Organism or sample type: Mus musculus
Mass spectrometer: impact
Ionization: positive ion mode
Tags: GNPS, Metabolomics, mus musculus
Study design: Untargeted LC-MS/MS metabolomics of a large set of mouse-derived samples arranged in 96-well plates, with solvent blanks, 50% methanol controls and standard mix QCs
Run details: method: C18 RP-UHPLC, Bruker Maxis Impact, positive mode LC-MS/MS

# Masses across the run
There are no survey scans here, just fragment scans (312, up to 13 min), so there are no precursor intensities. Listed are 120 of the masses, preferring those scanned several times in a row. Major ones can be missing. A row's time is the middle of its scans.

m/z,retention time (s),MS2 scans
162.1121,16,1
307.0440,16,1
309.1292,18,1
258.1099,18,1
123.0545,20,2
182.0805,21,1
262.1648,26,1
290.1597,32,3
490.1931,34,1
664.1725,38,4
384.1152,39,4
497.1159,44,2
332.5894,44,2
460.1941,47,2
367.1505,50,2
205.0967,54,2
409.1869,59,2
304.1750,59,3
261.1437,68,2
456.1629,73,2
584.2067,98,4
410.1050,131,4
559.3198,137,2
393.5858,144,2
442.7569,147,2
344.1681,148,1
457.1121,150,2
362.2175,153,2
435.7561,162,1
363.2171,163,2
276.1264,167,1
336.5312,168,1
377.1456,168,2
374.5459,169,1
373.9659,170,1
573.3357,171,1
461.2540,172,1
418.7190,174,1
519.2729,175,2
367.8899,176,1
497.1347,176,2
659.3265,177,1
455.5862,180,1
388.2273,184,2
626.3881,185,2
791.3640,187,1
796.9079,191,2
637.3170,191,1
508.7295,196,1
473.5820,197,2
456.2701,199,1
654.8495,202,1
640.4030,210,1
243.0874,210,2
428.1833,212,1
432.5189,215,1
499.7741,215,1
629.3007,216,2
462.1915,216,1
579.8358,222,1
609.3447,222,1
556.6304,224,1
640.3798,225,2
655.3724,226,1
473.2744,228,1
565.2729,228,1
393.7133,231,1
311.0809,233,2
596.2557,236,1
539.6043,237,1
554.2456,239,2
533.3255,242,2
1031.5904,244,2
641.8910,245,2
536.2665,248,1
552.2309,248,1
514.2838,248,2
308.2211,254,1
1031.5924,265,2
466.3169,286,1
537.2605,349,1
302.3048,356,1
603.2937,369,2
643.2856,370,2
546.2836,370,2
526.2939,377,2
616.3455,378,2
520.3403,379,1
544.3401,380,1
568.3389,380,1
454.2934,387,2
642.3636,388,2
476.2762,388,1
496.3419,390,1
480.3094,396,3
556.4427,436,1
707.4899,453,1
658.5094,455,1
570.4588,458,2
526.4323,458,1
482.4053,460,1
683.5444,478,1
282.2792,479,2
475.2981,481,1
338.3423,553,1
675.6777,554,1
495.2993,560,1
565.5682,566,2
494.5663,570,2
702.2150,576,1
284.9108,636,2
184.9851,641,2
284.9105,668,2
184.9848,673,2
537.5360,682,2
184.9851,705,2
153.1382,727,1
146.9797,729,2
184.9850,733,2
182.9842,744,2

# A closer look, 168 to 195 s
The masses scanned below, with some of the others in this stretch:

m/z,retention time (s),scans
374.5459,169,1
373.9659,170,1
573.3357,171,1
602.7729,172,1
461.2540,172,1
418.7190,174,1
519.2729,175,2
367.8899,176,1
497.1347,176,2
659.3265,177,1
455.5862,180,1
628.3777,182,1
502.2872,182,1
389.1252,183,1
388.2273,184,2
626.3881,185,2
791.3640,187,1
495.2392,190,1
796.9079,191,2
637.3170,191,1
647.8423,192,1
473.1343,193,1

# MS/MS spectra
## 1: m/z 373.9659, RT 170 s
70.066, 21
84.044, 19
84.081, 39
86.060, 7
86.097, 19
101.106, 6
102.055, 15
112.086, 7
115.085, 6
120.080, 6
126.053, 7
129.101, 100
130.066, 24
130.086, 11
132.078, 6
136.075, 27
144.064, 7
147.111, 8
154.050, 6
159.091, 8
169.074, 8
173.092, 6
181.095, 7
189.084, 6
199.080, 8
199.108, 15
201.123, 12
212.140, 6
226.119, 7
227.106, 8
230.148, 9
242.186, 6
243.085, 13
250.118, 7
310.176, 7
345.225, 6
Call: Low-mass fragments fit 159.091 C10H11N2+, 154.050 C7H8NO3+, 144.064 C6H10NO3+, 120.080 C8H10N+, 115.085 C5H11N2O+, 112.086 C5H10N3+, 102.055 C4H8NO2+, 101.106 C5H13N2+, 86.097 C5H12N+, 86.060 C4H8NO+, 84.081 C5H10N+, 84.044 C4H6NO+. Commonly read as 86.097 (leucine or isoleucine immonium), 84.081 (lysine or pipecolate immonium), 84.044 (glutamate or glutamine fragment), though other structures fit.

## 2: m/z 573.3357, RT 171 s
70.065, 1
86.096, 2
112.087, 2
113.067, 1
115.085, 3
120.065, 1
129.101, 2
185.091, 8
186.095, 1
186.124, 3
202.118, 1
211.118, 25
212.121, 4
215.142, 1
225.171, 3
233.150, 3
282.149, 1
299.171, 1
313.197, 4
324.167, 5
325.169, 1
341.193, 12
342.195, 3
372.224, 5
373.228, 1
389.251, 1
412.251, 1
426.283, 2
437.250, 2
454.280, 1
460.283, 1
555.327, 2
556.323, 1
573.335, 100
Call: C24H45N8O8+; most likely C24H44N8O8 as [M+H]+. No structure assigned.
Peak assignments: 573.335 = precursor; 437.250 = C20H33N6O5+; 324.167 = C16H24N2O5+•; 233.150 = C11H17N6+; 211.118 = C9H15N4O2+; 202.118 = C8H16N3O3+; 186.124 = C8H16N3O2+; 185.091 = C8H13N2O3+; 129.101 = C6H13N2O+; 120.065 = C4H10NO3+; 115.085 = C5H11N2O+; 112.087 = C5H10N3+; 86.096 = C5H12N+; 70.065 = C4H8N+

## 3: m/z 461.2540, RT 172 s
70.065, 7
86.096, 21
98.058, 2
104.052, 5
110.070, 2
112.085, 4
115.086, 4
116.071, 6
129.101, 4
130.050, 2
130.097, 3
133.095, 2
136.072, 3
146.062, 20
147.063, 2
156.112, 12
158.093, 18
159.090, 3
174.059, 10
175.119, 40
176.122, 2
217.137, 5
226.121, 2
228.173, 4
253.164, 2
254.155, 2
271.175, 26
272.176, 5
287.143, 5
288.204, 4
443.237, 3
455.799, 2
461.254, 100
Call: C19H37N6O5S+; most likely C19H36N6O5S as [M+H]+. No structure assigned. Class: Polypeptides.
Peak assignments: 461.254 = precursor; 287.143 = C16H21N3S+•; 271.175 = C12H23N4O3+; 253.164 = C12H21N4O2+; 228.173 = C16H22N+; 217.137 = C10H21N2OS+; 159.090 = C10H11N2+; 156.112 = C7H14N3O+; 146.062 = C6H12NOS+; 130.097 = C5H12N3O+; 130.050 = C5H8NO3+; 129.101 = C6H13N2O+; 116.071 = C5H10NO2+; 115.086 = C5H11N2O+; 110.070 = C5H8N3+; 104.052 = C4H10NS+; 86.096 = C5H12N+; 70.065 = C4H8N+

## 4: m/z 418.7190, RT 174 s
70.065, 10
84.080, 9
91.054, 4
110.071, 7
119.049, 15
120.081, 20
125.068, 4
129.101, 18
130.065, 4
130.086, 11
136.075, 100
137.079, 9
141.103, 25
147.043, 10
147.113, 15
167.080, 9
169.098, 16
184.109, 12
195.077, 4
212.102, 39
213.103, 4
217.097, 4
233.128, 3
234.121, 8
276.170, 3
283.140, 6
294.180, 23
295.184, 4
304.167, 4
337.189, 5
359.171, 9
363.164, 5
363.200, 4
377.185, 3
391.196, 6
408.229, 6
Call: Low-mass fragments fit 130.086 C6H12NO2+, 120.081 C8H10N+, 84.080 C5H10N+, 70.065 C4H8N+. Commonly read as 120.081 (phenylalanine immonium), though other structures fit.

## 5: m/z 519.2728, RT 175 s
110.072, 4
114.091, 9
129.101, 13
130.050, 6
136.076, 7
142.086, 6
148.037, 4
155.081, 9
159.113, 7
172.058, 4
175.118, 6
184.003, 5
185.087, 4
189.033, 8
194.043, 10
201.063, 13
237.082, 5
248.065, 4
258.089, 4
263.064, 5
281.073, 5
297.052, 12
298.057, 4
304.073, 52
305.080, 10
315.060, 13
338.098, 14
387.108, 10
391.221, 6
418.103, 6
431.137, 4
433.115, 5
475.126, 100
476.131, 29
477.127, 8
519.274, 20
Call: Low-mass fragments fit 142.086 C7H12NO2+, 136.076 C8H10NO+, 130.050 C5H8NO3+.

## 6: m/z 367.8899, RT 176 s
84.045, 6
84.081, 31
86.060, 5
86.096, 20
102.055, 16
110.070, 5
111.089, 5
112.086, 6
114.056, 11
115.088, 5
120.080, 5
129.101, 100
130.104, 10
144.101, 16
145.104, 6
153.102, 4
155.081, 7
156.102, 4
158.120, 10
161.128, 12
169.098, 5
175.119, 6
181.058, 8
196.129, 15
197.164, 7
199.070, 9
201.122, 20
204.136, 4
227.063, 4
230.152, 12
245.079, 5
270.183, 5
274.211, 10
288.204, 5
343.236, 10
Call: Low-mass fragments fit 155.081 C7H11N2O2+, 144.101 C7H14NO2+, 112.086 C5H10N3+, 102.055 C4H8NO2+, 86.096 C5H12N+, 86.060 C4H8NO+, 84.045 C4H6NO+. Commonly read as 86.096 (leucine or isoleucine immonium), though other structures fit.

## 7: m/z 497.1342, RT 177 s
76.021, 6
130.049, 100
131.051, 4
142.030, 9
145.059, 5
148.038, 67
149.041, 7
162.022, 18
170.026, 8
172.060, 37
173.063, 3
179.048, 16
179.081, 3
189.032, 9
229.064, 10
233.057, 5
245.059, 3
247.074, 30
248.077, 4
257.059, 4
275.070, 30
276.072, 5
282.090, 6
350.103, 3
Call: C20H25N4O9S+; most likely C20H24N4O9S as [M+H]+. No structure assigned.
Candidates for C20H24N4O9S [M+H]+, with the chance of each: CC(=O)NC(CCC(=O)NC(CSC(=O)c1ccccc1NC=O)C(=O)NCC(=O)O)C(=O)O (in silico) 0.10; none of these 0.90
Peak assignments: 282.090 = C12H16N3O3S+; 172.060 = C7H10NO4+; 170.026 = C7H8NO2S+; 162.022 = C5H8NO3S+; 148.038 = C8H6NO2+; 145.059 = C5H9N2O3+; 130.049 = C5H8NO3+; 76.021 = C2H6NS+

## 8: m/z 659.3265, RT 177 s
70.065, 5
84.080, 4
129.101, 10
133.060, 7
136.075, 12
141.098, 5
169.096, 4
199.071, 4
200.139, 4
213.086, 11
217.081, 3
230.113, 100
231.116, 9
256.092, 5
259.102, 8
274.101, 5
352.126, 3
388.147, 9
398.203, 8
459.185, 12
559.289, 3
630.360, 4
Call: Low-mass fragments fit 136.075 C8H10NO+, 70.065 C4H8N+.

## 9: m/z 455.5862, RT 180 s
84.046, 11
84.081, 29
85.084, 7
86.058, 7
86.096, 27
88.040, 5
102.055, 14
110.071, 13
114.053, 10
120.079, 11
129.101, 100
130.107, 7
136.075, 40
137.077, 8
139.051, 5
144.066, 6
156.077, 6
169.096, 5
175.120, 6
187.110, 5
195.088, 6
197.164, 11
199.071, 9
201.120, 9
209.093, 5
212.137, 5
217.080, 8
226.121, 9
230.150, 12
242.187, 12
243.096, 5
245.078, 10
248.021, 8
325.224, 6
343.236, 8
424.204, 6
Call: Low-mass fragments fit 136.075 C8H10NO+, 110.071 C5H8N3+, 86.096 C5H12N+, 84.081 C5H10N+. Commonly read as 136.075 (tyrosine immonium), 86.096 (leucine or isoleucine immonium), 84.081 (lysine or pipecolate immonium), though other structures fit.

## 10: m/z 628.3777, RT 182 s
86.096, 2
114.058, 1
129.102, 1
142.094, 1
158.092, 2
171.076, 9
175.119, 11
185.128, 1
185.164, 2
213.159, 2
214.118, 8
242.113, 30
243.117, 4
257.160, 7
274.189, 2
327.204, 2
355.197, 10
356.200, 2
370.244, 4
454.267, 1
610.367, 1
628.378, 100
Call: C27H50N9O8+; most likely C27H49N9O8 as [M+H]+. No structure assigned. Class: Carboxylic acids and derivatives.
Peak assignments: 628.378 = precursor; 355.197 = C16H27N4O5+; 327.204 = C20H27N2O2+; 257.160 = C11H21N4O3+; 242.113 = C10H16N3O4+; 214.118 = C9H16N3O3+; 213.159 = C11H21N2O2+; 185.164 = C10H21N2O+; 175.119 = C6H15N4O2+; 171.076 = C7H11N2O3+; 158.092 = C6H12N3O2+; 86.096 = C5H12N+

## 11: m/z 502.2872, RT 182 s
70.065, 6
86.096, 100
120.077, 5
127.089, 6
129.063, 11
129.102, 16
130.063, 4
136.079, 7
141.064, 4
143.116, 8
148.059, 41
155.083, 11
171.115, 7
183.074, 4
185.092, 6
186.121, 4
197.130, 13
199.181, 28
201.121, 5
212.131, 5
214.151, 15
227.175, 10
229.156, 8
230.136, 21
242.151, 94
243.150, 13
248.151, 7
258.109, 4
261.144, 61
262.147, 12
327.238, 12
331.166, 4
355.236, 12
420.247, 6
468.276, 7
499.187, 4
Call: C22H40N5O8+; most likely C22H39N5O8 as [M+H]+. No structure assigned. Class: Polypeptides.
Peak assignments: 355.236 = C20H29N5O+•; 327.238 = C16H31N4O3+; 261.144 = C11H21N2O5+; 227.175 = C12H23N2O2+; 171.115 = C13H15+; 148.059 = C5H10NO4+; 129.102 = C6H13N2O+; 86.096 = C5H12N+; 70.065 = C4H8N+

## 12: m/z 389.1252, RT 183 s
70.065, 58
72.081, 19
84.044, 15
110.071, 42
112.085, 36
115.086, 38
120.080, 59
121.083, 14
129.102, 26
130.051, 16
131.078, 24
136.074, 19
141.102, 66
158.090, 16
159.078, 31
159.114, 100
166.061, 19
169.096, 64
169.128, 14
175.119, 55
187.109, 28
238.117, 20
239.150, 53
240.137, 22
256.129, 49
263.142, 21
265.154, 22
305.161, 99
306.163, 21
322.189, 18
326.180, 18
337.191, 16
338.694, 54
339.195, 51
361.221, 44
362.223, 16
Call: Low-mass fragments fit 141.102 C7H13N2O+, 129.102 C6H13N2O+, 120.080 C8H10N+, 115.086 C5H11N2O+, 110.071 C5H8N3+, 84.044 C4H6NO+, 72.081 C4H10N+, 70.065 C4H8N+. Commonly read as 120.080 (phenylalanine immonium), 110.071 (histidine immonium), 84.044 (glutamate or glutamine fragment), though other structures fit.

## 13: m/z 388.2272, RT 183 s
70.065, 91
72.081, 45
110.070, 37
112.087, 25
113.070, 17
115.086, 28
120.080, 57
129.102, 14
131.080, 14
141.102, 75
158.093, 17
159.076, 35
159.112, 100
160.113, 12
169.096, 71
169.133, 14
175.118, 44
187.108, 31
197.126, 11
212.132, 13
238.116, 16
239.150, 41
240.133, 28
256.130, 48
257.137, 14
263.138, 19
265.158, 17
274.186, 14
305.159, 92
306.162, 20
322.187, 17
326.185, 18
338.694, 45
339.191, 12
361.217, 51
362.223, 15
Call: Low-mass fragments fit 169.133 C9H17N2O+, 159.112 C7H15N2O2+, 159.076 C6H11N2O3+, 141.102 C7H13N2O+, 131.080 C5H11N2O2+, 129.102 C6H13N2O+, 120.080 C8H10N+, 115.086 C5H11N2O+, 113.070 C5H9N2O+, 110.070 C5H8N3+, 72.081 C4H10N+, 70.065 C4H8N+. Commonly read as 120.080 (phenylalanine immonium), 110.070 (histidine immonium), 70.065 (proline immonium), though other structures fit.

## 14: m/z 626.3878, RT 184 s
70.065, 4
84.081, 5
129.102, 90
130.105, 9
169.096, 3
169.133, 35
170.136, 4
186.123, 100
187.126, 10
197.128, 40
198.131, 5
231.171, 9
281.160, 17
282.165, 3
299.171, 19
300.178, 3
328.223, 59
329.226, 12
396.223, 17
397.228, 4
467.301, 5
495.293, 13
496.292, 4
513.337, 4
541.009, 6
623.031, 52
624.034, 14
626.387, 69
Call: C29H52N7O8+; most likely C29H51N7O8 as [M+H]+. No structure assigned.
Peak assignments: 626.387 = precursor; 513.337 = C24H45N6O6+; 467.301 = C27H39N4O3+; 396.223 = C18H30N5O5+; 299.171 = C13H23N4O4+; 281.160 = C13H21N4O3+; 197.128 = C10H17N2O2+; 186.123 = C8H16N3O2+; 169.133 = C9H17N2O+; 129.102 = C6H13N2O+; 84.081 = C5H10N+

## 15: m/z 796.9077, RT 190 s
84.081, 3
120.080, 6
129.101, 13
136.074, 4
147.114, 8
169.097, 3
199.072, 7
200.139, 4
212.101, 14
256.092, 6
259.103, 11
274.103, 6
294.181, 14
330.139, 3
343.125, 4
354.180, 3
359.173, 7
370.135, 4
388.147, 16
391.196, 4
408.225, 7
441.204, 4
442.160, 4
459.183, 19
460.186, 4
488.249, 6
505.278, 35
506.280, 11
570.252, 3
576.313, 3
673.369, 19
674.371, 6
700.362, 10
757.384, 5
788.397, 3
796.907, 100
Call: Low-mass fragments fit 120.080 C8H10N+, 84.081 C5H10N+. Commonly read as 120.080 (phenylalanine immonium), though other structures fit.

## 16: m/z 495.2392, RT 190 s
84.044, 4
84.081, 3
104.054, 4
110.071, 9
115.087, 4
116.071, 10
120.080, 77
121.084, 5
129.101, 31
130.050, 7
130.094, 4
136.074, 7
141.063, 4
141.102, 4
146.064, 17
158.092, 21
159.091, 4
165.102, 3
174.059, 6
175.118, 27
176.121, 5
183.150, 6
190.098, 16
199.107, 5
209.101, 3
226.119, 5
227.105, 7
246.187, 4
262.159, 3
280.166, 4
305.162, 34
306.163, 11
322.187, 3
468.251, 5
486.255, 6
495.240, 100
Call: Low-mass fragments fit 159.091 C10H11N2+, 158.092 C6H12N3O2+, 130.050 C5H8NO3+, 120.080 C8H10N+, 116.071 C5H10NO2+, 84.044 C4H6NO+. Commonly read as 120.080 (phenylalanine immonium), though other structures fit.

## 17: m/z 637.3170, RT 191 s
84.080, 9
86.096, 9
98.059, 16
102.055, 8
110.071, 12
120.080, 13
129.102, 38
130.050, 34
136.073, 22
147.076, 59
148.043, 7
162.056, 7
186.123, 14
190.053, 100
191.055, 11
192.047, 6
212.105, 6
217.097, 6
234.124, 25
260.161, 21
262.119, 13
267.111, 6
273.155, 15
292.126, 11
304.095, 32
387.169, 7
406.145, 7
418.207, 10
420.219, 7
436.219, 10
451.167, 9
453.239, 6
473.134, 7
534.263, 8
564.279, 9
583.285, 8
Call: Low-mass fragments fit 147.076 C5H11N2O3+, 130.050 C5H8NO3+, 120.080 C8H10N+, 102.055 C4H8NO2+, 86.096 C5H12N+, 84.080 C5H10N+.

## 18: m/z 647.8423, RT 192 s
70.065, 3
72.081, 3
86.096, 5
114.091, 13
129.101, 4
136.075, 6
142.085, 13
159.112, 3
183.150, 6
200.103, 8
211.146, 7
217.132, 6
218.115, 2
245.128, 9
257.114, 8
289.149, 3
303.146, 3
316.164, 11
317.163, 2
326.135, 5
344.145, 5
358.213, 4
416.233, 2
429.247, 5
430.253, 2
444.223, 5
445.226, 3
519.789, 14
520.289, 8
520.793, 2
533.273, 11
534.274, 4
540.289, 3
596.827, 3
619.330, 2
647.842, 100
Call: Low-mass fragments fit 159.112 C7H15N2O2+, 136.075 C8H10NO+, 114.091 C6H12NO+, 86.096 C5H12N+, 72.081 C4H10N+, 70.065 C4H8N+. Commonly read as 136.075 (tyrosine immonium), 86.096 (leucine or isoleucine immonium), 70.065 (proline immonium), though other structures fit.

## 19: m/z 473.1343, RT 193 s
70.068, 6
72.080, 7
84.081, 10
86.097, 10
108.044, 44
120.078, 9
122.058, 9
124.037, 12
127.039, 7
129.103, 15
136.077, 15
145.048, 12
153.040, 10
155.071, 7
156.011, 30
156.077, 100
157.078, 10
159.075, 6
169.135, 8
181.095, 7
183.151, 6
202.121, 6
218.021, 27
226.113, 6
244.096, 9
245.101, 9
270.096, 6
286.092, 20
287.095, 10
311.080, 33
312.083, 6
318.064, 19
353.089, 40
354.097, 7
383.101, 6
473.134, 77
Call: C18H25N4O9S+; most likely C18H24N4O9S as [M+H]+. No structure assigned. Class: Benzene and substituted derivatives.
Candidates for C18H24N4O9S [M+H]+, with the chance of each: COc1cc(NS(=O)(=O)c2ccc(NC3OC(CO)C(O)C(O)C3O)cc2)nc(OC)n1 (in silico) 0.19; none of these 0.81
Peak assignments: 473.134 = precursor; 383.101 = C15H19N4O6S+ loss of C3H6O3; 318.064 = C12H16NO7S+; 311.080 = C12H15N4O4S+; 270.096 = C12H16NO6+; 202.121 = C13H16NO+; 156.077 = C6H10N3O2+; 156.011 = C6H6NO2S+; 153.040 = C5H5N4O2+; 145.048 = C6H9O4+; 127.039 = C6H7O3+; 124.037 = C4H4N4O+•; 108.044 = C6H6NO+; 84.081 = C5H10N+; 72.080 = C4H10N+

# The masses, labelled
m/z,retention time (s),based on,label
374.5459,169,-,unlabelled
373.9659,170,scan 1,unlabelled
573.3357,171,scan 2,probably C24H44N8O8 [M+H]+
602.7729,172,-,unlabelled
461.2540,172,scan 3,probably C19H36N6O5S [M+H]+
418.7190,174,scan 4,unlabelled
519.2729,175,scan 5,unlabelled
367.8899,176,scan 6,unlabelled
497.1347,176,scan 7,probably C20H24N4O9S [M+H]+
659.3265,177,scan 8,unlabelled
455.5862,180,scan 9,unlabelled
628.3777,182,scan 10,probably C27H49N9O8 [M+H]+
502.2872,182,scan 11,probably C22H39N5O8 [M+H]+
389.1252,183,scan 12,unlabelled
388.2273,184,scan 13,unlabelled
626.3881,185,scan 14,probably C29H51N7O8 [M+H]+
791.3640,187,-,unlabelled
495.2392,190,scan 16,unlabelled
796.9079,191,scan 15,unlabelled
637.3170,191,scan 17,unlabelled
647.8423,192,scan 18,unlabelled
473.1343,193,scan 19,probably C18H24N4O9S [M+H]+